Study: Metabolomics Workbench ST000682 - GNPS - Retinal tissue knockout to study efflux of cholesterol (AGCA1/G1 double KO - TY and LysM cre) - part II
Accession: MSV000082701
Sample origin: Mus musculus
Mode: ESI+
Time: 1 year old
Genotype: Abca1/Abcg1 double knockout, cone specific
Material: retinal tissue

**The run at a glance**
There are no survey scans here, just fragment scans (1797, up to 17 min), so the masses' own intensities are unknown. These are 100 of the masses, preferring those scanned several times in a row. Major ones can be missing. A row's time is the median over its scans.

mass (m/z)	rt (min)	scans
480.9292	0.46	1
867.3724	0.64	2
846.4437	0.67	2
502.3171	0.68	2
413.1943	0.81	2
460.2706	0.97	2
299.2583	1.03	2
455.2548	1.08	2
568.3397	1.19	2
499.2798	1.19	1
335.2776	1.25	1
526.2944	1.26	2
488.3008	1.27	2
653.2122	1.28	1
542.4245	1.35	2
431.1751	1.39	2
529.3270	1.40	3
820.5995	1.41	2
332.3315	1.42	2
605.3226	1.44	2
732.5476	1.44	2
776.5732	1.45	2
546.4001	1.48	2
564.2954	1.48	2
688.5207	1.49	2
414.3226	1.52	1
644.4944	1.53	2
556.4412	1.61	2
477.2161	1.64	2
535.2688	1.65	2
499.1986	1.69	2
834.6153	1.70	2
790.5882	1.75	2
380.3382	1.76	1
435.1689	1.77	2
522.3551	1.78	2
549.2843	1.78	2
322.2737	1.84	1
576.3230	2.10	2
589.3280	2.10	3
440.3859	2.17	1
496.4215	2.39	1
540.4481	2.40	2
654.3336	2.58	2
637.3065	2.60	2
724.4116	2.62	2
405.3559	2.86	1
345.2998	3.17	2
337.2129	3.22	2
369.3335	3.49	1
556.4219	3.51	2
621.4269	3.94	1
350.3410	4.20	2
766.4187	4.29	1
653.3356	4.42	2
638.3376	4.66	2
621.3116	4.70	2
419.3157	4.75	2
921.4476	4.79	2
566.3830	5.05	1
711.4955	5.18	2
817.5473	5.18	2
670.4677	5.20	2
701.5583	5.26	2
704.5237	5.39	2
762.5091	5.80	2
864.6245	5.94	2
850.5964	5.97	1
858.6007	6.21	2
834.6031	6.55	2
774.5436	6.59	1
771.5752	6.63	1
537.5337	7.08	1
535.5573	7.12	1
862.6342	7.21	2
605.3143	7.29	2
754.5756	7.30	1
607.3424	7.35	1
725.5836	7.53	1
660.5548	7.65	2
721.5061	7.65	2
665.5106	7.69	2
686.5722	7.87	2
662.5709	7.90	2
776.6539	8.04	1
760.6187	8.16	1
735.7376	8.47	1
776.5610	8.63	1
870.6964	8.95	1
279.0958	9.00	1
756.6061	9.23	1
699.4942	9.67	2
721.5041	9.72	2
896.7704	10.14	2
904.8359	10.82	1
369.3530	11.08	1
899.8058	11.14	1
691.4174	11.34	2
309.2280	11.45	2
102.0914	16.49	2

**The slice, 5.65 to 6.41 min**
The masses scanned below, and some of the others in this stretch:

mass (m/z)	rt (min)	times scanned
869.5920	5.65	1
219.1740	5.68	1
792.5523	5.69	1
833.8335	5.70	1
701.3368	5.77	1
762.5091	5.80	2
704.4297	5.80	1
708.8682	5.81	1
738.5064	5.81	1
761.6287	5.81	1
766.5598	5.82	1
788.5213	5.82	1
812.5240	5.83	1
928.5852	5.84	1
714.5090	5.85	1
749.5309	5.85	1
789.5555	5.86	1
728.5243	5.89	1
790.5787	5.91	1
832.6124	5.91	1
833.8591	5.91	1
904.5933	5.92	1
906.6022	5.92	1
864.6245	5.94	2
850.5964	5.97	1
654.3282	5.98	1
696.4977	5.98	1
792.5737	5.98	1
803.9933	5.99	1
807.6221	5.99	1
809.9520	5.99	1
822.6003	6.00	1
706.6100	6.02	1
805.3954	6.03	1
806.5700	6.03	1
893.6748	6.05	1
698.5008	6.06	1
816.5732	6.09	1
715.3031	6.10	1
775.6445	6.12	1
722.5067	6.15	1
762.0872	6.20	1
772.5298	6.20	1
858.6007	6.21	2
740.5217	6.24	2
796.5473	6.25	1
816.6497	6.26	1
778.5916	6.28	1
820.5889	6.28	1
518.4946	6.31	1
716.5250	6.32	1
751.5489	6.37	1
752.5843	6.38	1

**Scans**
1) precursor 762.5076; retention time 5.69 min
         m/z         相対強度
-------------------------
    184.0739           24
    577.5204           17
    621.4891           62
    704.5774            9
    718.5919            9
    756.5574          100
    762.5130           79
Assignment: Formula only (level 4): ion C43H73NO8P+; adduct uncertain.
Peak formulas, by exact mass:
184.0739 C5H15NO4P+
577.5204 C37H69O4+
621.4891 C41H65O4+
762.5130 C43H73NO8P+ precursor

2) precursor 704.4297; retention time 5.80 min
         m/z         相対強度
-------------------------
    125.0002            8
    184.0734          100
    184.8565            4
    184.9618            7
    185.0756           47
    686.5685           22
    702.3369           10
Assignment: Ion formula probably C39H63NO8P+. Confidence 0.65.
Peak formulas, by exact mass:
125.0002 C2H6O4P+
184.0734 C5H15NO4P+

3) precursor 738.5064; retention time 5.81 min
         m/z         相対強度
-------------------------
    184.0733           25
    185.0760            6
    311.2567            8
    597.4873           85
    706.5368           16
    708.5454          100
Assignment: The ion is C41H73NO8P+.

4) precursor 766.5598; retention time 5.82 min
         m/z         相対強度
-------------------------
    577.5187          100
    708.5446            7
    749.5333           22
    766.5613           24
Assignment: Fragments are those of a phosphatidylglycerol (or its isomer BMP). Mass fits PG 34:1, C40H77O10P, as [M+NH4]+. Only the total of carbons and double bonds is known.
Peak formulas, by exact mass:
577.5187 C37H69O4+
749.5333 C40H78O10P+
766.5613 C40H81NO10P+ precursor

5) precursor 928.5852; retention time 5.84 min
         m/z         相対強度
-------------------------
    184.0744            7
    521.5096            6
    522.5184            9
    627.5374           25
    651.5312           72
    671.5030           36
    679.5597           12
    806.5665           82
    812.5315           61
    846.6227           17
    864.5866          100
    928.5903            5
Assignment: Ion formula probably C49H87NO13P+. Confidence 0.87.
Peak formulas, by exact mass:
184.0744 C5H15NO4P+
521.5096 C38H65+
627.5374 C41H71O4+
671.5030 C38H72O7P+
928.5903 C49H87NO13P+ precursor

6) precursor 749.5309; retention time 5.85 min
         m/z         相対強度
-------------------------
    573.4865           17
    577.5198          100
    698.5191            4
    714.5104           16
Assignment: Appears at about the same time as scan 4, and together they fit one molecule, C40H77O10P, as [M+NH4]+ there and [M+H]+ here. That would make the ion C40H78O10P+.
Peak formulas, by exact mass:
573.4865 C37H65O4+
577.5198 C37H69O4+

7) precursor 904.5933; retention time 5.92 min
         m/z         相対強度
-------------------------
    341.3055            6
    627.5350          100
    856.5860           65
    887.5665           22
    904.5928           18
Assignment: The ion is C47H87NO13P+. Confidence 0.99. Likely class: Glycerophospholipids.
Peak formulas, by exact mass:
341.3055 C21H41O3+
627.5350 C41H71O4+
887.5665 C47H84O13P+
904.5928 C47H87NO13P+ precursor

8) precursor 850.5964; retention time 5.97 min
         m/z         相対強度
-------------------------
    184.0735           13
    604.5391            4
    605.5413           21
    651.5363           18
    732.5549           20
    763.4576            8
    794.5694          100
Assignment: A weak lead: PC 40:6;O, C48H84NO9P, [M+H]+. Confidence 0.59.
Peak formulas, by exact mass:
184.0735 C5H15NO4P+
794.5694 C45H81NO8P+

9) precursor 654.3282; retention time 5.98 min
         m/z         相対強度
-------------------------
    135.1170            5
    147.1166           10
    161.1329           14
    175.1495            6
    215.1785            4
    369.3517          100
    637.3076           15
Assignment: By mass alone: 161.1329 C12H17+, 147.1166 C11H15+, 135.1170 C10H15+.

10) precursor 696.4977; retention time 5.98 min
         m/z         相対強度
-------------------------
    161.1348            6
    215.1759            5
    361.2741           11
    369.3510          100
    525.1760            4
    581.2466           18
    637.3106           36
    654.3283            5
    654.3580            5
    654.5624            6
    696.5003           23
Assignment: A weak lead: PE 34:3, C39H72NO8P, [M+H-H2O]+. Confidence 0.58.
Peak formulas, by exact mass:
361.2741 C23H37O3+
369.3510 C27H45+
696.5003 C39H71NO7P+ precursor

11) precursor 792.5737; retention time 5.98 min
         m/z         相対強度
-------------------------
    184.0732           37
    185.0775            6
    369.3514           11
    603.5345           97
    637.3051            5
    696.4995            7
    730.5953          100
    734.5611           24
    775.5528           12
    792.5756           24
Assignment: Ion formula probably C42H83NO10P+. A better scan would help confirm this. Confidence 0.72.
Peak formulas, by exact mass:
184.0732 C5H15NO4P+
369.3514 C27H45+
603.5345 C39H71O4+
696.4995 C39H71NO7P+
775.5528 C42H80O10P+
792.5756 C42H83NO10P+ precursor

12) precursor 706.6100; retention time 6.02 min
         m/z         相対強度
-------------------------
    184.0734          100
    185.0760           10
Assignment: Likely the lipid PC O-32:0 (C40H84NO6P, [M+H]+). Confidence 0.72.
Peak formulas, by exact mass:
184.0734 C5H15NO4P+

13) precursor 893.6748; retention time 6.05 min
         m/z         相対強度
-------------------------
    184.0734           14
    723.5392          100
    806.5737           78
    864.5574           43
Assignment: Ion formula probably C51H94N2O8P+.
Peak formulas, by exact mass:
184.0734 C5H15NO4P+
723.5392 C41H76N2O6P+
806.5737 C46H81NO8P+

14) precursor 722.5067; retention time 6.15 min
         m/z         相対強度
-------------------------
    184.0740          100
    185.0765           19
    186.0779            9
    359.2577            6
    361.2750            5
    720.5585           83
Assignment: Ion formula probably C41H73NO7P+.

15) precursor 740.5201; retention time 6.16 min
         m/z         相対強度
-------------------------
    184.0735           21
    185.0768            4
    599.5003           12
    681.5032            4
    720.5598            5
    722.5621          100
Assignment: Ion formula probably C41H75NO8P+. Much of the strong signal is not assigned to this ion.

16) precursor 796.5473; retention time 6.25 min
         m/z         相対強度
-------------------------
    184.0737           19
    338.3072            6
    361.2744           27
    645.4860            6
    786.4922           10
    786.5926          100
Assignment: Ion formula probably C44H79NO9P+.

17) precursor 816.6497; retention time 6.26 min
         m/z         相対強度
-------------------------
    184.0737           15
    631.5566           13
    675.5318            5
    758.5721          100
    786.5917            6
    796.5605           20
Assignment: Likely formula C46H90NO8P ([M+H]+, ion C46H91NO8P+). Confidence 0.86. Likely class: Glycerophospholipids.
Peak formulas, by exact mass:
184.0737 C5H15NO4P+
631.5566 C40H73NO4+•
675.5318 C38H76O7P+
758.5721 C42H81NO8P+

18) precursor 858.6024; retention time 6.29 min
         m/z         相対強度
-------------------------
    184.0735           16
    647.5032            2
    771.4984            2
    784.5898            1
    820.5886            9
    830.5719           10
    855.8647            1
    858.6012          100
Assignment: PC 42:8, C50H84NO8P, [M+H]+; phosphatidylcholine by its class-specific fragments.
Peak formulas, by exact mass:
184.0735 C5H15NO4P+
771.4984 C45H72O8P+
820.5886 C47H83NO8P+
830.5719 C48H81NO8P+
858.6012 C50H85NO8P+ precursor

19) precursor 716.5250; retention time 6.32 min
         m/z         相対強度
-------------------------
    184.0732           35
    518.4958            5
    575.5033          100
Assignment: Ion formula probably C39H75NO8P+. Confidence 0.87.
Peak formulas, by exact mass:
184.0732 C5H15NO4P+
518.4958 C34H64NO2+
575.5033 C37H67O4+

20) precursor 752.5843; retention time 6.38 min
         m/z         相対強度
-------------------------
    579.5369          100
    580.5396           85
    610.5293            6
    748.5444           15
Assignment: Tentative formulas, best first: C47H78NO6+, score 0.31.

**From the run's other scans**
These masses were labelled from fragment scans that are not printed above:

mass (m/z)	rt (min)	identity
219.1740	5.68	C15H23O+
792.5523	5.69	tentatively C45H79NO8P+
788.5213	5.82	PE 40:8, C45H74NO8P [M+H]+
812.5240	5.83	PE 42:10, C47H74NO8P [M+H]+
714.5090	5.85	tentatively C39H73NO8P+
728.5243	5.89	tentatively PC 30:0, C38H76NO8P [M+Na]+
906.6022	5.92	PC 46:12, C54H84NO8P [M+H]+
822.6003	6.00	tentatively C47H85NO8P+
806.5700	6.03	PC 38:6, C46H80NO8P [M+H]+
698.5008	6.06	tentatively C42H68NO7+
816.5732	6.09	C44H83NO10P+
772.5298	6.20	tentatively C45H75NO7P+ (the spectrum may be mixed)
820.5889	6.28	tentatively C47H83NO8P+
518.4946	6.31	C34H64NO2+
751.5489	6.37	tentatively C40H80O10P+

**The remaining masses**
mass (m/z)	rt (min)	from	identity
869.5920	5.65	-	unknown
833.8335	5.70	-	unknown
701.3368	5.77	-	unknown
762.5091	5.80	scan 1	C43H73NO8P+
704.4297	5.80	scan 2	tentatively C39H63NO8P+
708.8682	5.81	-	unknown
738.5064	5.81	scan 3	probably C41H73NO8P+
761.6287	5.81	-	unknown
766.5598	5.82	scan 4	PG 34:1 or its isomer BMP, C40H77O10P [M+NH4]+
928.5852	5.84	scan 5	tentatively C49H87NO13P+
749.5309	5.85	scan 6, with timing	probably [M+H]+ of the molecule that gives 766.5598 (PG 34:1 or its isomer BMP)
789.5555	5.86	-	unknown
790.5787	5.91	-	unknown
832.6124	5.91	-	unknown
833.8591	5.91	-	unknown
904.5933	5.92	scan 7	C47H87NO13P+
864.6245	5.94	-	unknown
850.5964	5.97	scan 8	tentatively PC 40:6;O, C48H84NO9P [M+H]+
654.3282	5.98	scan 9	unknown
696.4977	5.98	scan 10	tentatively PE 34:3, C39H72NO8P [M+H-H2O]+
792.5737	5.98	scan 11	tentatively C42H83NO10P+
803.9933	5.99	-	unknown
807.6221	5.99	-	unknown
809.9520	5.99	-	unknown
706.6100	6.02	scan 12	likely PC O-32:0, C40H84NO6P [M+H]+
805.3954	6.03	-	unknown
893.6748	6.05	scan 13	tentatively C51H94N2O8P+
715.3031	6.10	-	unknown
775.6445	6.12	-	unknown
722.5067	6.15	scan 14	tentatively C41H73NO7P+
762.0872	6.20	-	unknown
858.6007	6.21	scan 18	PC 42:8, C50H84NO8P [M+H]+
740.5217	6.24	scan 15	tentatively C41H75NO8P+ (the spectrum may be mixed)
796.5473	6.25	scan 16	tentatively C44H79NO9P+
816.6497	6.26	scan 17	probably C46H90NO8P [M+H]+
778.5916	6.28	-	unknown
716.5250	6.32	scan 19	tentatively C39H75NO8P+
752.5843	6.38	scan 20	unknown

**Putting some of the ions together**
- At 5.82 min, 2 masses probably come from one molecule, PG 34:1 or its isomer BMP (C40H77O10P): 766.5598 [M+NH4]+ and 749.5309 [M+H]+.